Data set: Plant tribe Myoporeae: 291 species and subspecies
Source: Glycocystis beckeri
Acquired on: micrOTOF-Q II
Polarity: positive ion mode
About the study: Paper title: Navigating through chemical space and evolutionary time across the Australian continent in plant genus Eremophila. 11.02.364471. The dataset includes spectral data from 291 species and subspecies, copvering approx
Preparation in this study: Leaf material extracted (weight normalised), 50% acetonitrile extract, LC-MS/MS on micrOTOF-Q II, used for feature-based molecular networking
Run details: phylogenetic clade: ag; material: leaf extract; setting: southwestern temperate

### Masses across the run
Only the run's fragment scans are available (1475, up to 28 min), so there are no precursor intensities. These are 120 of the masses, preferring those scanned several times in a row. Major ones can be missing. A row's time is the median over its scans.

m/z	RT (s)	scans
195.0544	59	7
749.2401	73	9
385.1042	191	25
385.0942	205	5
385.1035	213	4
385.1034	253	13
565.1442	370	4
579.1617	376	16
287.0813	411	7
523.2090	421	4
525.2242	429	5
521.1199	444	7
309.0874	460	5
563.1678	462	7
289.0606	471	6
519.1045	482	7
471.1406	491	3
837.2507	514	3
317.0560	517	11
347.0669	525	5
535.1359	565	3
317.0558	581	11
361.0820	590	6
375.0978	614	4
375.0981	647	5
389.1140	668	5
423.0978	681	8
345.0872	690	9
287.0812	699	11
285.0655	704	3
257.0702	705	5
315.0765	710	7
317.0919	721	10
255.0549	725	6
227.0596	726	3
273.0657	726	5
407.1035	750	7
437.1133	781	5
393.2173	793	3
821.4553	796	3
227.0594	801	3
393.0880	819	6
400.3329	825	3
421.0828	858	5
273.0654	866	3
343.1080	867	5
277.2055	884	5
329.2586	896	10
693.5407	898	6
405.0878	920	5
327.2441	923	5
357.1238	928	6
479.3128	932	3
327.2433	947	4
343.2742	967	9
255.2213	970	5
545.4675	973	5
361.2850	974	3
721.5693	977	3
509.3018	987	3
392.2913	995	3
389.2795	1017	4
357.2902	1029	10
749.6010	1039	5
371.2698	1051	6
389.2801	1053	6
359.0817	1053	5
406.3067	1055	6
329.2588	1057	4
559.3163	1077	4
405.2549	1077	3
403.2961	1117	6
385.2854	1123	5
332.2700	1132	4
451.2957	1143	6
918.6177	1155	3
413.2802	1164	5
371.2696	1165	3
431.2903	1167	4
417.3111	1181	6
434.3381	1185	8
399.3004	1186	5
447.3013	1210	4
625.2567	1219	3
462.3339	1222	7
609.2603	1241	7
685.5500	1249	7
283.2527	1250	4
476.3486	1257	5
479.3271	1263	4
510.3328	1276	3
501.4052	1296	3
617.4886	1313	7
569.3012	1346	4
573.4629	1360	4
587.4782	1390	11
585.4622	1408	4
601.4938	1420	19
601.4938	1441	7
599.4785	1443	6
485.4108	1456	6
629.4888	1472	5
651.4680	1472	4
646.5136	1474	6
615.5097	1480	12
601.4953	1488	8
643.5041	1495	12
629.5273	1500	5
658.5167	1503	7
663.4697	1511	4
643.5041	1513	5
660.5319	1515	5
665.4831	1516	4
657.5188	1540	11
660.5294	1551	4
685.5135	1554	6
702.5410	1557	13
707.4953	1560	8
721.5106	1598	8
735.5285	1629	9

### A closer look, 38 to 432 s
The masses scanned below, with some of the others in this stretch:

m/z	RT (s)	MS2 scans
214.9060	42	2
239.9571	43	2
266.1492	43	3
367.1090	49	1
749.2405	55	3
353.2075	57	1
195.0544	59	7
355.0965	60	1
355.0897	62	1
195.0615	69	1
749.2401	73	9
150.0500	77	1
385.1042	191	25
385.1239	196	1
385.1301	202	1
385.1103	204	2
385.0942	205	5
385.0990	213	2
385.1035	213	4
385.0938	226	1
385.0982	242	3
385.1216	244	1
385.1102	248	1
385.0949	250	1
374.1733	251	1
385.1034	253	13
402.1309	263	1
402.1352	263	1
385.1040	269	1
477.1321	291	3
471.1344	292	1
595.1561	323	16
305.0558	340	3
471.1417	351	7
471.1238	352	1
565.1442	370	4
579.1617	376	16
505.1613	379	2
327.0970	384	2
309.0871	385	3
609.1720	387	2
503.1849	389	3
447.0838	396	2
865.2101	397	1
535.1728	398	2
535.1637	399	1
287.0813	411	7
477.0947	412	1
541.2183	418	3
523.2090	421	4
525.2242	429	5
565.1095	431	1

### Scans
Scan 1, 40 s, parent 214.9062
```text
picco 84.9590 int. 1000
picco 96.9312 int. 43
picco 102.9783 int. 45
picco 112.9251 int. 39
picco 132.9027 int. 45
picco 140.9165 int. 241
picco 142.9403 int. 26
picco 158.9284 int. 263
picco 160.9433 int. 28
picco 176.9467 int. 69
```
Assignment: Reads as inorganic or metal-containing ion. (p = 0.80)

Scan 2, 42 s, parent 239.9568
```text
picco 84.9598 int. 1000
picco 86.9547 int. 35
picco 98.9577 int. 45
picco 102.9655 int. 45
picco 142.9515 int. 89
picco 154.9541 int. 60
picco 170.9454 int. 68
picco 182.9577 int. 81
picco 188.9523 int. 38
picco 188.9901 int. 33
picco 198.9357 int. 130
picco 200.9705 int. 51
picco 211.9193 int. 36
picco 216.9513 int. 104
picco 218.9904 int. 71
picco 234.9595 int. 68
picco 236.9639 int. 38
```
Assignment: Reads as inorganic or metal-containing ion. (p = 0.80)

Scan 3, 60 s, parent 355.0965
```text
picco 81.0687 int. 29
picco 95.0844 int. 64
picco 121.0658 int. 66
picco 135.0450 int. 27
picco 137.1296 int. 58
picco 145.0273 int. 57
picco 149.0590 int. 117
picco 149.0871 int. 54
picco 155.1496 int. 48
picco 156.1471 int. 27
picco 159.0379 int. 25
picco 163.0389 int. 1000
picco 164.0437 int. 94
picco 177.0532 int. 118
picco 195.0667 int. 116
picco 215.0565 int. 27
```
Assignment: [M+H]+ of C16H18O9; best candidate, uncertain: Chlorogenic Acid, O=C(C=Cc1ccc(O)c(O)c1)OC1CC(O)(C(=O)O)CC(O)C1O. (p = 0.68). Likely class: Cinnamic acids and derivatives.
Assigned peaks:
  195.0667 = C10H11O4+ (loss of C6H8O5)
  177.0532 = C10H9O3+ (loss of C6H10O6)
  163.0389 = C9H7O3+ (loss of C7H12O6)
  149.0590 = C9H9O2+
  145.0273 = C9H5O2+
  121.0658 = C8H9O+
  95.0844 = C7H11+
Candidates for C16H18O9 [M+H]+, with the chance of each:
  Chlorogenic Acid, O=C(C=Cc1ccc(O)c(O)c1)OC1CC(O)(C(=O)O)CC(O)C1O, p=0.68
  Cryptochlorogenic acid, O=C(C=Cc1ccc(O)c(O)c1)OC1C(O)CC(O)(C(=O)O)CC1O, p=0.04
  something else, p=0.28

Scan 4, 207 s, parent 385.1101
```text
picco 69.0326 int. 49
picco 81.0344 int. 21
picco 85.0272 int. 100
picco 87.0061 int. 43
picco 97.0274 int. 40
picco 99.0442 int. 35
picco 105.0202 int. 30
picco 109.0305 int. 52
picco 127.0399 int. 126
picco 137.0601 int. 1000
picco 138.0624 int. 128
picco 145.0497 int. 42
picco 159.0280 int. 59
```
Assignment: Ion C17H21O10+, likely [M+H]+ of C17H20O10; structure open. (p = 0.74). Likely class: Organooxygen compounds.
Assigned peaks:
  159.0280 = C6H7O5+
  145.0497 = C6H9O4+
  137.0601 = C8H9O2+
  127.0399 = C6H7O3+
  97.0274 = C5H5O2+
  87.0061 = C3H3O3+
  85.0272 = C4H5O2+
  69.0326 = C4H5O+

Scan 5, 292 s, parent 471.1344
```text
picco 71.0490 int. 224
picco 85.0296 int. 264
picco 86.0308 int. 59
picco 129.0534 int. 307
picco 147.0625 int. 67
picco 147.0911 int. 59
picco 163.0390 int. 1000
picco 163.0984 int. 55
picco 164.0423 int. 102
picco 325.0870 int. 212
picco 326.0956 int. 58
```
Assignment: Reads as metal adduct ion. (p = 0.58)

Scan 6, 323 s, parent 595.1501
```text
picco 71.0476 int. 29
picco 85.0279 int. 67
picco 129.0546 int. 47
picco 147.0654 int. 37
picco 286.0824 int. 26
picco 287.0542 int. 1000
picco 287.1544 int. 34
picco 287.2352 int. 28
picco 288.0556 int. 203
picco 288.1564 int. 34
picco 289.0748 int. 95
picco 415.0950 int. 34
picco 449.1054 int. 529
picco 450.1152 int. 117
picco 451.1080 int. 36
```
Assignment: Ion C30H27O13+, likely [M+H]+ of C30H26O13; structure open. (p = 0.72). Likely class: Flavonoids.
Assigned peaks:
  287.0542 = C15H11O6+
  129.0546 = C6H9O3+
  85.0279 = C4H5O2+
Candidates for C30H26O13 [M+H]+, with the chance of each:
  Tiliroside, O=C(C=Cc1ccc(O)cc1)OCC1OC(Oc2c(-c3ccc(O)cc3)oc3cc(O)cc(O)c3c2=O)C(O)C(O)C1O, p=0.10
  buddlenoid A, O=C(C=Cc1ccc(O)cc1)OCC1OC(Oc2cc(O)c3c(=O)c(O)c(-c4ccc(O)cc4)oc3c2)C(O)C(O)C1O, p=0.05
  O=C(C=Cc1ccc(O)cc1)OCC1OC(Oc2cc3c(O)cc(=O)cc-3oc2-c2ccc(O)c(O)c2)C(O)C(O)C1O, p=0.04
  7-O-(4-Hydroxycinnamoyl) astragalin, O=C(C=Cc1ccc(O)cc1)Oc1cc(O)c2c(=O)c(OC3OC(CO)C(O)C(O)C3O)c(-c3ccc(O)cc3)oc2c1, p=0.03
  something else, p=0.78

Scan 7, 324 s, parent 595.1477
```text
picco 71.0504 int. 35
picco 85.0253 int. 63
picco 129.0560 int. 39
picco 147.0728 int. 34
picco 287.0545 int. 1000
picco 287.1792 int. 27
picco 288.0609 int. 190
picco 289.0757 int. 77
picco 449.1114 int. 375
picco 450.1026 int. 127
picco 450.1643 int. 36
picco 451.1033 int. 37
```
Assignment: Ion C30H27O13+, likely [M+H]+ of C30H26O13; structure open. (p = 0.71). Likely class: Flavonoids.
Assigned peaks:
  449.1114 = C21H21O11+ (loss of C9H6O2)
  287.0545 = C15H11O6+
Candidates for C30H26O13 [M+H]+, with the chance of each:
  Tiliroside, O=C(C=Cc1ccc(O)cc1)OCC1OC(Oc2c(-c3ccc(O)cc3)oc3cc(O)cc(O)c3c2=O)C(O)C(O)C1O, p=0.10
  buddlenoid A, O=C(C=Cc1ccc(O)cc1)OCC1OC(Oc2cc(O)c3c(=O)c(O)c(-c4ccc(O)cc4)oc3c2)C(O)C(O)C1O, p=0.05
  O=C(C=Cc1ccc(O)cc1)OCC1OC(Oc2cc3c(O)cc(=O)cc-3oc2-c2ccc(O)c(O)c2)C(O)C(O)C1O, p=0.04
  7-O-(4-Hydroxycinnamoyl) astragalin, O=C(C=Cc1ccc(O)cc1)Oc1cc(O)c2c(=O)c(OC3OC(CO)C(O)C(O)C3O)c(-c3ccc(O)cc3)oc2c1, p=0.03
  something else, p=0.78

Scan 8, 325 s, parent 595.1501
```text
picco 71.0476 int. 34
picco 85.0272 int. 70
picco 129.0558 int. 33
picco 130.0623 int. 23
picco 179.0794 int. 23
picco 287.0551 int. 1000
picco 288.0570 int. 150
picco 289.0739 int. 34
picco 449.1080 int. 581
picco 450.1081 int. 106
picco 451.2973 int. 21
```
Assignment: Ion C30H27O13+, likely [M+H]+ of C30H26O13; structure open. (p = 0.73). Likely class: Flavonoids.
Assigned peaks:
  449.1080 = C21H21O11+ (loss of C9H6O2)
  287.0551 = C15H11O6+
  85.0272 = C4H5O2+
Candidates for C30H26O13 [M+H]+, with the chance of each:
  Tiliroside, O=C(C=Cc1ccc(O)cc1)OCC1OC(Oc2c(-c3ccc(O)cc3)oc3cc(O)cc(O)c3c2=O)C(O)C(O)C1O, p=0.10
  buddlenoid A, O=C(C=Cc1ccc(O)cc1)OCC1OC(Oc2cc(O)c3c(=O)c(O)c(-c4ccc(O)cc4)oc3c2)C(O)C(O)C1O, p=0.05
  O=C(C=Cc1ccc(O)cc1)OCC1OC(Oc2cc3c(O)cc(=O)cc-3oc2-c2ccc(O)c(O)c2)C(O)C(O)C1O, p=0.04
  7-O-(4-Hydroxycinnamoyl) astragalin, O=C(C=Cc1ccc(O)cc1)Oc1cc(O)c2c(=O)c(OC3OC(CO)C(O)C(O)C3O)c(-c3ccc(O)cc3)oc2c1, p=0.03
  something else, p=0.78

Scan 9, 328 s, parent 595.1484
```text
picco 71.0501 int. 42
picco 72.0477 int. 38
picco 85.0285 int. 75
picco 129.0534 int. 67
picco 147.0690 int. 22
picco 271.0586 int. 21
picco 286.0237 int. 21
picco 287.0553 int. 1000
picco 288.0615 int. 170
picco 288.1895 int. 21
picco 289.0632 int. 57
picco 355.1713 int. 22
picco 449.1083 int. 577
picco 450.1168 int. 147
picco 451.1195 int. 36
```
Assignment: Ion C30H27O13+, likely [M+H]+ of C30H26O13; structure open. (p = 0.73). Likely class: Flavonoids.
Assigned peaks:
  449.1083 = C21H21O11+ (loss of C9H6O2)
  287.0553 = C15H11O6+
  129.0534 = C6H9O3+
  85.0285 = C4H5O2+
  71.0501 = C4H7O+
Candidates for C30H26O13 [M+H]+, with the chance of each:
  Tiliroside, O=C(C=Cc1ccc(O)cc1)OCC1OC(Oc2c(-c3ccc(O)cc3)oc3cc(O)cc(O)c3c2=O)C(O)C(O)C1O, p=0.10
  buddlenoid A, O=C(C=Cc1ccc(O)cc1)OCC1OC(Oc2cc(O)c3c(=O)c(O)c(-c4ccc(O)cc4)oc3c2)C(O)C(O)C1O, p=0.05
  O=C(C=Cc1ccc(O)cc1)OCC1OC(Oc2cc3c(O)cc(=O)cc-3oc2-c2ccc(O)c(O)c2)C(O)C(O)C1O, p=0.04
  7-O-(4-Hydroxycinnamoyl) astragalin, O=C(C=Cc1ccc(O)cc1)Oc1cc(O)c2c(=O)c(OC3OC(CO)C(O)C(O)C3O)c(-c3ccc(O)cc3)oc2c1, p=0.03
  something else, p=0.78

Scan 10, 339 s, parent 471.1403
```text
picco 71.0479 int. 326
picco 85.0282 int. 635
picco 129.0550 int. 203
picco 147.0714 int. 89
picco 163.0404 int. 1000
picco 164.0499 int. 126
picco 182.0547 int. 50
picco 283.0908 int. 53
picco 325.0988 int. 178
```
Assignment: Reads as metal adduct ion. (p = 0.58)

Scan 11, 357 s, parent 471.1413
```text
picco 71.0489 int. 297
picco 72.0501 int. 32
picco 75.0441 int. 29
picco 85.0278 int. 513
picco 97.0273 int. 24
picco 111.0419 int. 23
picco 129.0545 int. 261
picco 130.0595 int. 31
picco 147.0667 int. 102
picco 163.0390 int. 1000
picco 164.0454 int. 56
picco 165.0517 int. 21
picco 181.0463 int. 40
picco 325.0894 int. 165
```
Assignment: Reads as metal adduct ion. (p = 0.58)

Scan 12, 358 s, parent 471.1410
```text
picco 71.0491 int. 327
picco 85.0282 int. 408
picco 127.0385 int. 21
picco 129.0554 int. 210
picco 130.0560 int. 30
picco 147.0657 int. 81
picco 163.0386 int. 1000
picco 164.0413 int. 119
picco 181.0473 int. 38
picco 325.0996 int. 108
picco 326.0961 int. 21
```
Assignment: Reads as metal adduct ion. (p = 0.58)

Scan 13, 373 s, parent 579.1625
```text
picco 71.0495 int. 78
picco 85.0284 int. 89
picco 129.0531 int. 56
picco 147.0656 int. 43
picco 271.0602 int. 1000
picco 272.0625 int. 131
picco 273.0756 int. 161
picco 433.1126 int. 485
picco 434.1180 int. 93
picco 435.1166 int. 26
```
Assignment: Ion C27H31O14+, likely [M+H]+ of C27H30O14; structure open. This scan alone may not settle the call. (p = 0.73).
Assigned peaks:
  433.1126 = C21H21O10+ (loss of C6H10O4)
  273.0756 = C15H13O5+
  271.0602 = C15H11O5+
  147.0656 = C6H11O4+
  129.0531 = C6H9O3+
  85.0284 = C4H5O2+
  71.0495 = C4H7O+

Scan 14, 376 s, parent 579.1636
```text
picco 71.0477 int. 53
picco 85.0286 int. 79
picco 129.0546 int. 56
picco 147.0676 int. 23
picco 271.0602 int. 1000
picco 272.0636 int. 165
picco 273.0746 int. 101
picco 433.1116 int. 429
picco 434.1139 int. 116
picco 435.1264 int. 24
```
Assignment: Tentatively Isorhoifolin, CC1OC(OCC2OC(Oc3cc(O)c4c(=O)cc(-c5ccc(O)cc5)oc4c3)C(O)C(O)C2O)C(O)C(O)C1O or a related isomer (C27H30O14, [M+H]+). (p = 0.68).
Assigned peaks:
  433.1116 = C21H21O10+ (loss of C6H10O4)
  273.0746 = C15H13O5+
  271.0602 = C15H11O5+
  129.0546 = C6H9O3+
  85.0286 = C4H5O2+
  71.0477 = C4H7O+

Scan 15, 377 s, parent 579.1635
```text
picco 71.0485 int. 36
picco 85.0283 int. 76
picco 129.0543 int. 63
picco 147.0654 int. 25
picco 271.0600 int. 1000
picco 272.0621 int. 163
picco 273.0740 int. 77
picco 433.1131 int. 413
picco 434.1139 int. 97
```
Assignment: Tentatively Isorhoifolin, CC1OC(OCC2OC(Oc3cc(O)c4c(=O)cc(-c5ccc(O)cc5)oc4c3)C(O)C(O)C2O)C(O)C(O)C1O or a related isomer (C27H30O14, [M+H]+). (p = 0.68).
Assigned peaks:
  433.1131 = C21H21O10+ (loss of C6H10O4)
  273.0740 = C15H13O5+
  271.0600 = C15H11O5+
  129.0543 = C6H9O3+
  85.0283 = C4H5O2+

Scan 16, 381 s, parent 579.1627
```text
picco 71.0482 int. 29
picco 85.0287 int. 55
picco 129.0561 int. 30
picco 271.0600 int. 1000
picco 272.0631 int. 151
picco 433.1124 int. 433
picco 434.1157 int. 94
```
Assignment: Tentatively Isorhoifolin, CC1OC(OCC2OC(Oc3cc(O)c4c(=O)cc(-c5ccc(O)cc5)oc4c3)C(O)C(O)C2O)C(O)C(O)C1O or a related isomer (C27H30O14, [M+H]+). (p = 0.68).
Assigned peaks:
  433.1124 = C21H21O10+ (loss of C6H10O4)
  271.0600 = C15H11O5+
  85.0287 = C4H5O2+

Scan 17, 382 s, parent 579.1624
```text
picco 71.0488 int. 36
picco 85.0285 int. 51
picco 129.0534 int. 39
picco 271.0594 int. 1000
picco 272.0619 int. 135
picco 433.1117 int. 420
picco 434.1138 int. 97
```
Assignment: Tentatively Isorhoifolin, CC1OC(OCC2OC(Oc3cc(O)c4c(=O)cc(-c5ccc(O)cc5)oc4c3)C(O)C(O)C2O)C(O)C(O)C1O or a related isomer (C27H30O14, [M+H]+). (p = 0.68).
Assigned peaks:
  433.1117 = C21H21O10+ (loss of C6H10O4)
  271.0594 = C15H11O5+
  85.0285 = C4H5O2+

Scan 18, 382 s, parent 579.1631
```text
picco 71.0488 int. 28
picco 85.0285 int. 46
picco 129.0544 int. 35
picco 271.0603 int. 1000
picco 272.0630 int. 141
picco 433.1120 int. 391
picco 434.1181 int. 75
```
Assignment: Tentatively Isorhoifolin, CC1OC(OCC2OC(Oc3cc(O)c4c(=O)cc(-c5ccc(O)cc5)oc4c3)C(O)C(O)C2O)C(O)C(O)C1O or a related isomer (C27H30O14, [M+H]+). (p = 0.68).
Assigned peaks:
  433.1120 = C21H21O10+ (loss of C6H10O4)
  271.0603 = C15H11O5+
  85.0285 = C4H5O2+

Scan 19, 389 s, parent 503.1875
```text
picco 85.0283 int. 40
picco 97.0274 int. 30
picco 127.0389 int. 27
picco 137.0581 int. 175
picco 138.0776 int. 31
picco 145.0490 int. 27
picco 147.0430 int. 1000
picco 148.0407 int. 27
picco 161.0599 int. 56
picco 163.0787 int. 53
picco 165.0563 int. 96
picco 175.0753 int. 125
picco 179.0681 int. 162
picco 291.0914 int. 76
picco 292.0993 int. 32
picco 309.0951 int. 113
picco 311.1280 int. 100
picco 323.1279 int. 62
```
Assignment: Tentatively Dehydrodiconiferyl alcohol 4-O-beta-D-glucopyranoside, COc1cc(C2Oc3c(OC)cc(C=CCO)cc3C2CO)ccc1OC1OC(CO)C(O)C(O)C1O or a related isomer (C26H32O11, [M+H-H2O]+). This scan alone may not settle the call. (p = 0.65).
Assigned peaks:
  323.1279 = C20H19O4+ (loss of C6H12O6)
  311.1280 = C19H19O4+ (loss of C7H12O6)
  309.0951 = C15H17O7+ (loss of C11H14O3)
  179.0681 = C10H11O3+
  175.0753 = C11H11O2+
  165.0563 = C9H9O3+
  161.0599 = C10H9O2+
  147.0430 = C9H7O2+
  137.0581 = C8H9O2+
Candidates for C26H32O11 [M+H-H2O]+, with the chance of each:
  Dehydrodiconiferyl alcohol 4-O-beta-D-glucopyranoside, COc1cc(C2Oc3c(OC)cc(C=CCO)cc3C2CO)ccc1OC1OC(CO)C(O)C(O)C1O, p=0.19
  something else, p=0.81

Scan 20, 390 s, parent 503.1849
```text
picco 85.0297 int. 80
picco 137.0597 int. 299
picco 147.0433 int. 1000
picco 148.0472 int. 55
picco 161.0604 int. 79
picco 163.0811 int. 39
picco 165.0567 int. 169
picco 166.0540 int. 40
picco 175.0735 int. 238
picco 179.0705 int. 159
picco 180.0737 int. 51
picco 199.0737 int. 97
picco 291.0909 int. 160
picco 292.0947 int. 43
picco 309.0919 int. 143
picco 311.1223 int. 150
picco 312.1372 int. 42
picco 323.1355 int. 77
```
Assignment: Tentatively Dehydrodiconiferyl alcohol 4-O-beta-D-glucopyranoside, COc1cc(C2Oc3c(OC)cc(C=CCO)cc3C2CO)ccc1OC1OC(CO)C(O)C(O)C1O or a related isomer (C26H32O11, [M+H-H2O]+). This scan alone may not settle the call. (p = 0.61).
Assigned peaks:
  323.1355 = C13H23O9+ (loss of C13H8O)
  199.0737 = C13H11O2+
  179.0705 = C10H11O3+
  175.0735 = C11H11O2+
  161.0604 = C10H9O2+
  147.0433 = C9H7O2+
  137.0597 = C8H9O2+
  85.0297 = C4H5O2+
Candidates for C26H32O11 [M+H-H2O]+, with the chance of each:
  Dehydrodiconiferyl alcohol 4-O-beta-D-glucopyranoside, COc1cc(C2Oc3c(OC)cc(C=CCO)cc3C2CO)ccc1OC1OC(CO)C(O)C(O)C1O, p=0.19
  something else, p=0.81

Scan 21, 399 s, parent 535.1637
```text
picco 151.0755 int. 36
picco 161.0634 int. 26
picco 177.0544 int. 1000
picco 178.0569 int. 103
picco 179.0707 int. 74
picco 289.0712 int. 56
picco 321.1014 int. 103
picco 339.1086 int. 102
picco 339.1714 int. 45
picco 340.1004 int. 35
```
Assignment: Ion C22H31O15+, likely [M+H]+ of C22H30O15; structure open. (p = 0.83).
Assigned peaks:
  339.1086 = C16H19O8+ (loss of C6H12O7)
  321.1014 = C9H21O12+
  289.0712 = C15H13O6+
  179.0707 = C10H11O3+
  177.0544 = C10H9O3+
Candidates for C22H30O15 [M+H]+, with the chance of each:
  COc1ccc(C=CC(=O)OCC2OC(OCC(O)C(O)C(O)C(O)C(=O)O)C(O)C(O)C2O)cc1O (in silico), p=0.13
  something else, p=0.87

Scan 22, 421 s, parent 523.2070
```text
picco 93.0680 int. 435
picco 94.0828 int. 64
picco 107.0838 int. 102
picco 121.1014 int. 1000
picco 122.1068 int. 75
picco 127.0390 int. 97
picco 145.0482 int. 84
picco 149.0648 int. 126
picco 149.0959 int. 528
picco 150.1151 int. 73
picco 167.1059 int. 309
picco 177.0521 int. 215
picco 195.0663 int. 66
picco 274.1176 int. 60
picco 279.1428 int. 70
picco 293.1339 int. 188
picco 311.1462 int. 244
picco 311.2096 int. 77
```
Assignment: Ion C22H35O14+, likely [M+H]+ of C22H34O14; structure open. (p = 0.84).
Assigned peaks:
  311.2096 = C14H31O7+
  311.1462 = C16H23O6+
  279.1428 = C12H23O7+
  195.0663 = C10H11O4+
  167.1059 = C10H15O2+
  149.0959 = C10H13O+
  145.0482 = C6H9O4+
  127.0390 = C6H7O3+
  121.1014 = C9H13+
  107.0838 = C8H11+
  93.0680 = C7H9+

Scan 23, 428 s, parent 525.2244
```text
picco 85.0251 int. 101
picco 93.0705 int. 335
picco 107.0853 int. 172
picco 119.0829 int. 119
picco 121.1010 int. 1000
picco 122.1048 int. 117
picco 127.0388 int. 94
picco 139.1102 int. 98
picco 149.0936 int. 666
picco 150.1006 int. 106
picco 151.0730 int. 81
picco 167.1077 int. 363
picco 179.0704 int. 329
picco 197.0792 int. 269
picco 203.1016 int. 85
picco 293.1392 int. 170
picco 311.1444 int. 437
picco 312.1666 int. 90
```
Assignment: The ion is C26H37O11+. (p = 1.00).
Assigned peaks:
  293.1392 = C16H21O5+
  197.0792 = C10H13O4+
  179.0704 = C10H11O3+
  167.1077 = C10H15O2+
  139.1102 = C9H15O+
  127.0388 = C6H7O3+
  121.1010 = C9H13+
  107.0853 = C8H11+
  93.0705 = C7H9+

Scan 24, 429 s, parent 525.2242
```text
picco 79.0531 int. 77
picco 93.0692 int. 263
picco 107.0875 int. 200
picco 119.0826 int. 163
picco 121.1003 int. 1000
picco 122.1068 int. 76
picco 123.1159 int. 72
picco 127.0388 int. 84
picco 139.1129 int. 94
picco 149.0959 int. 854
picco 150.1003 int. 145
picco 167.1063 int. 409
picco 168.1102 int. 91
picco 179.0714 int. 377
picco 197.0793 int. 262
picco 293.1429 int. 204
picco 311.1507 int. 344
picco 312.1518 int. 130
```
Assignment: The ion is C26H37O11+. (p = 1.00).
Assigned peaks:
  311.1507 = C16H23O6+
  197.0793 = C10H13O4+
  179.0714 = C10H11O3+
  167.1063 = C10H15O2+
  149.0959 = C10H13O+
  139.1129 = C9H15O+
  127.0388 = C6H7O3+
  123.1159 = C9H15+
  121.1003 = C9H13+
  93.0692 = C7H9+
  79.0531 = C6H7+

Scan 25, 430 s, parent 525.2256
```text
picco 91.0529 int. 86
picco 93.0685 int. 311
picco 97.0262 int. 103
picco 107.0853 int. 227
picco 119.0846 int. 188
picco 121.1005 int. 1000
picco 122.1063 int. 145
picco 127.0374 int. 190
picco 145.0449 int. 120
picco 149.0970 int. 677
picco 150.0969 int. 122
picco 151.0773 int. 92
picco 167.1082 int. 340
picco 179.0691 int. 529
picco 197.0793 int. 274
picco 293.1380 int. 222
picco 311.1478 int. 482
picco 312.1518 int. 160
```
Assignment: The ion is C26H37O11+. (p = 1.00).
Assigned peaks:
  311.1478 = C16H23O6+
  293.1380 = C16H21O5+
  197.0793 = C10H13O4+
  179.0691 = C10H11O3+
  167.1082 = C10H15O2+
  149.0970 = C10H13O+
  127.0374 = C6H7O3+
  121.1005 = C9H13+
  119.0846 = C9H11+
  107.0853 = C8H11+
  93.0685 = C7H9+
  91.0529 = C7H7+

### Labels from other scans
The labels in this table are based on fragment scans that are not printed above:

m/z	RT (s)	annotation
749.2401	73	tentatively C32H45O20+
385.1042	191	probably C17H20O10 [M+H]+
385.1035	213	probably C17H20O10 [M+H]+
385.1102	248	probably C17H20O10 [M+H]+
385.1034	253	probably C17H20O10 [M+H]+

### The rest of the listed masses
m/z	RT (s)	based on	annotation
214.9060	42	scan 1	probably an inorganic or metal-containing ion
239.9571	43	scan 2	probably an inorganic or metal-containing ion
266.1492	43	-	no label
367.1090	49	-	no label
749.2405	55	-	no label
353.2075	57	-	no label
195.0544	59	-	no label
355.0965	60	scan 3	tentatively Chlorogenic Acid, C16H18O9 [M+H]+
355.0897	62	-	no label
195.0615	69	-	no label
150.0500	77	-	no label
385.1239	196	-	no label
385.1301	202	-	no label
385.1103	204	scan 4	probably C17H20O10 [M+H]+
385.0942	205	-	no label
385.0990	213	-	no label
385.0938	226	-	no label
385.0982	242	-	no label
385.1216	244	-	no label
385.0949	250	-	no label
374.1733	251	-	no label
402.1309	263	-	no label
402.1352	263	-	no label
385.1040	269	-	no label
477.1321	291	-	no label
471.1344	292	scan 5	probably a metal adduct ion
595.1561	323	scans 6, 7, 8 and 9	probably C30H26O13 [M+H]+
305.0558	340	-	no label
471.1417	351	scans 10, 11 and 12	probably a metal adduct ion
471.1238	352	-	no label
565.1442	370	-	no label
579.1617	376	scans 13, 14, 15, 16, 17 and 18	tentatively Isorhoifolin or an isomer, C27H30O14 [M+H]+
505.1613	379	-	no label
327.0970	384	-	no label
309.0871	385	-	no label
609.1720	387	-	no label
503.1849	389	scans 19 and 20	tentatively Dehydrodiconiferyl alcohol 4-O-beta-D-glucopyranoside or an isomer, C26H32O11 [M+H-H2O]+
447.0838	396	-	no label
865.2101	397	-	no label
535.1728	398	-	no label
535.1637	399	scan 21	probably C22H30O15 [M+H]+
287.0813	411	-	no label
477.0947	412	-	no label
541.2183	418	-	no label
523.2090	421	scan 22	probably C22H34O14 [M+H]+
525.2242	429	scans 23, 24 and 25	C26H37O11+
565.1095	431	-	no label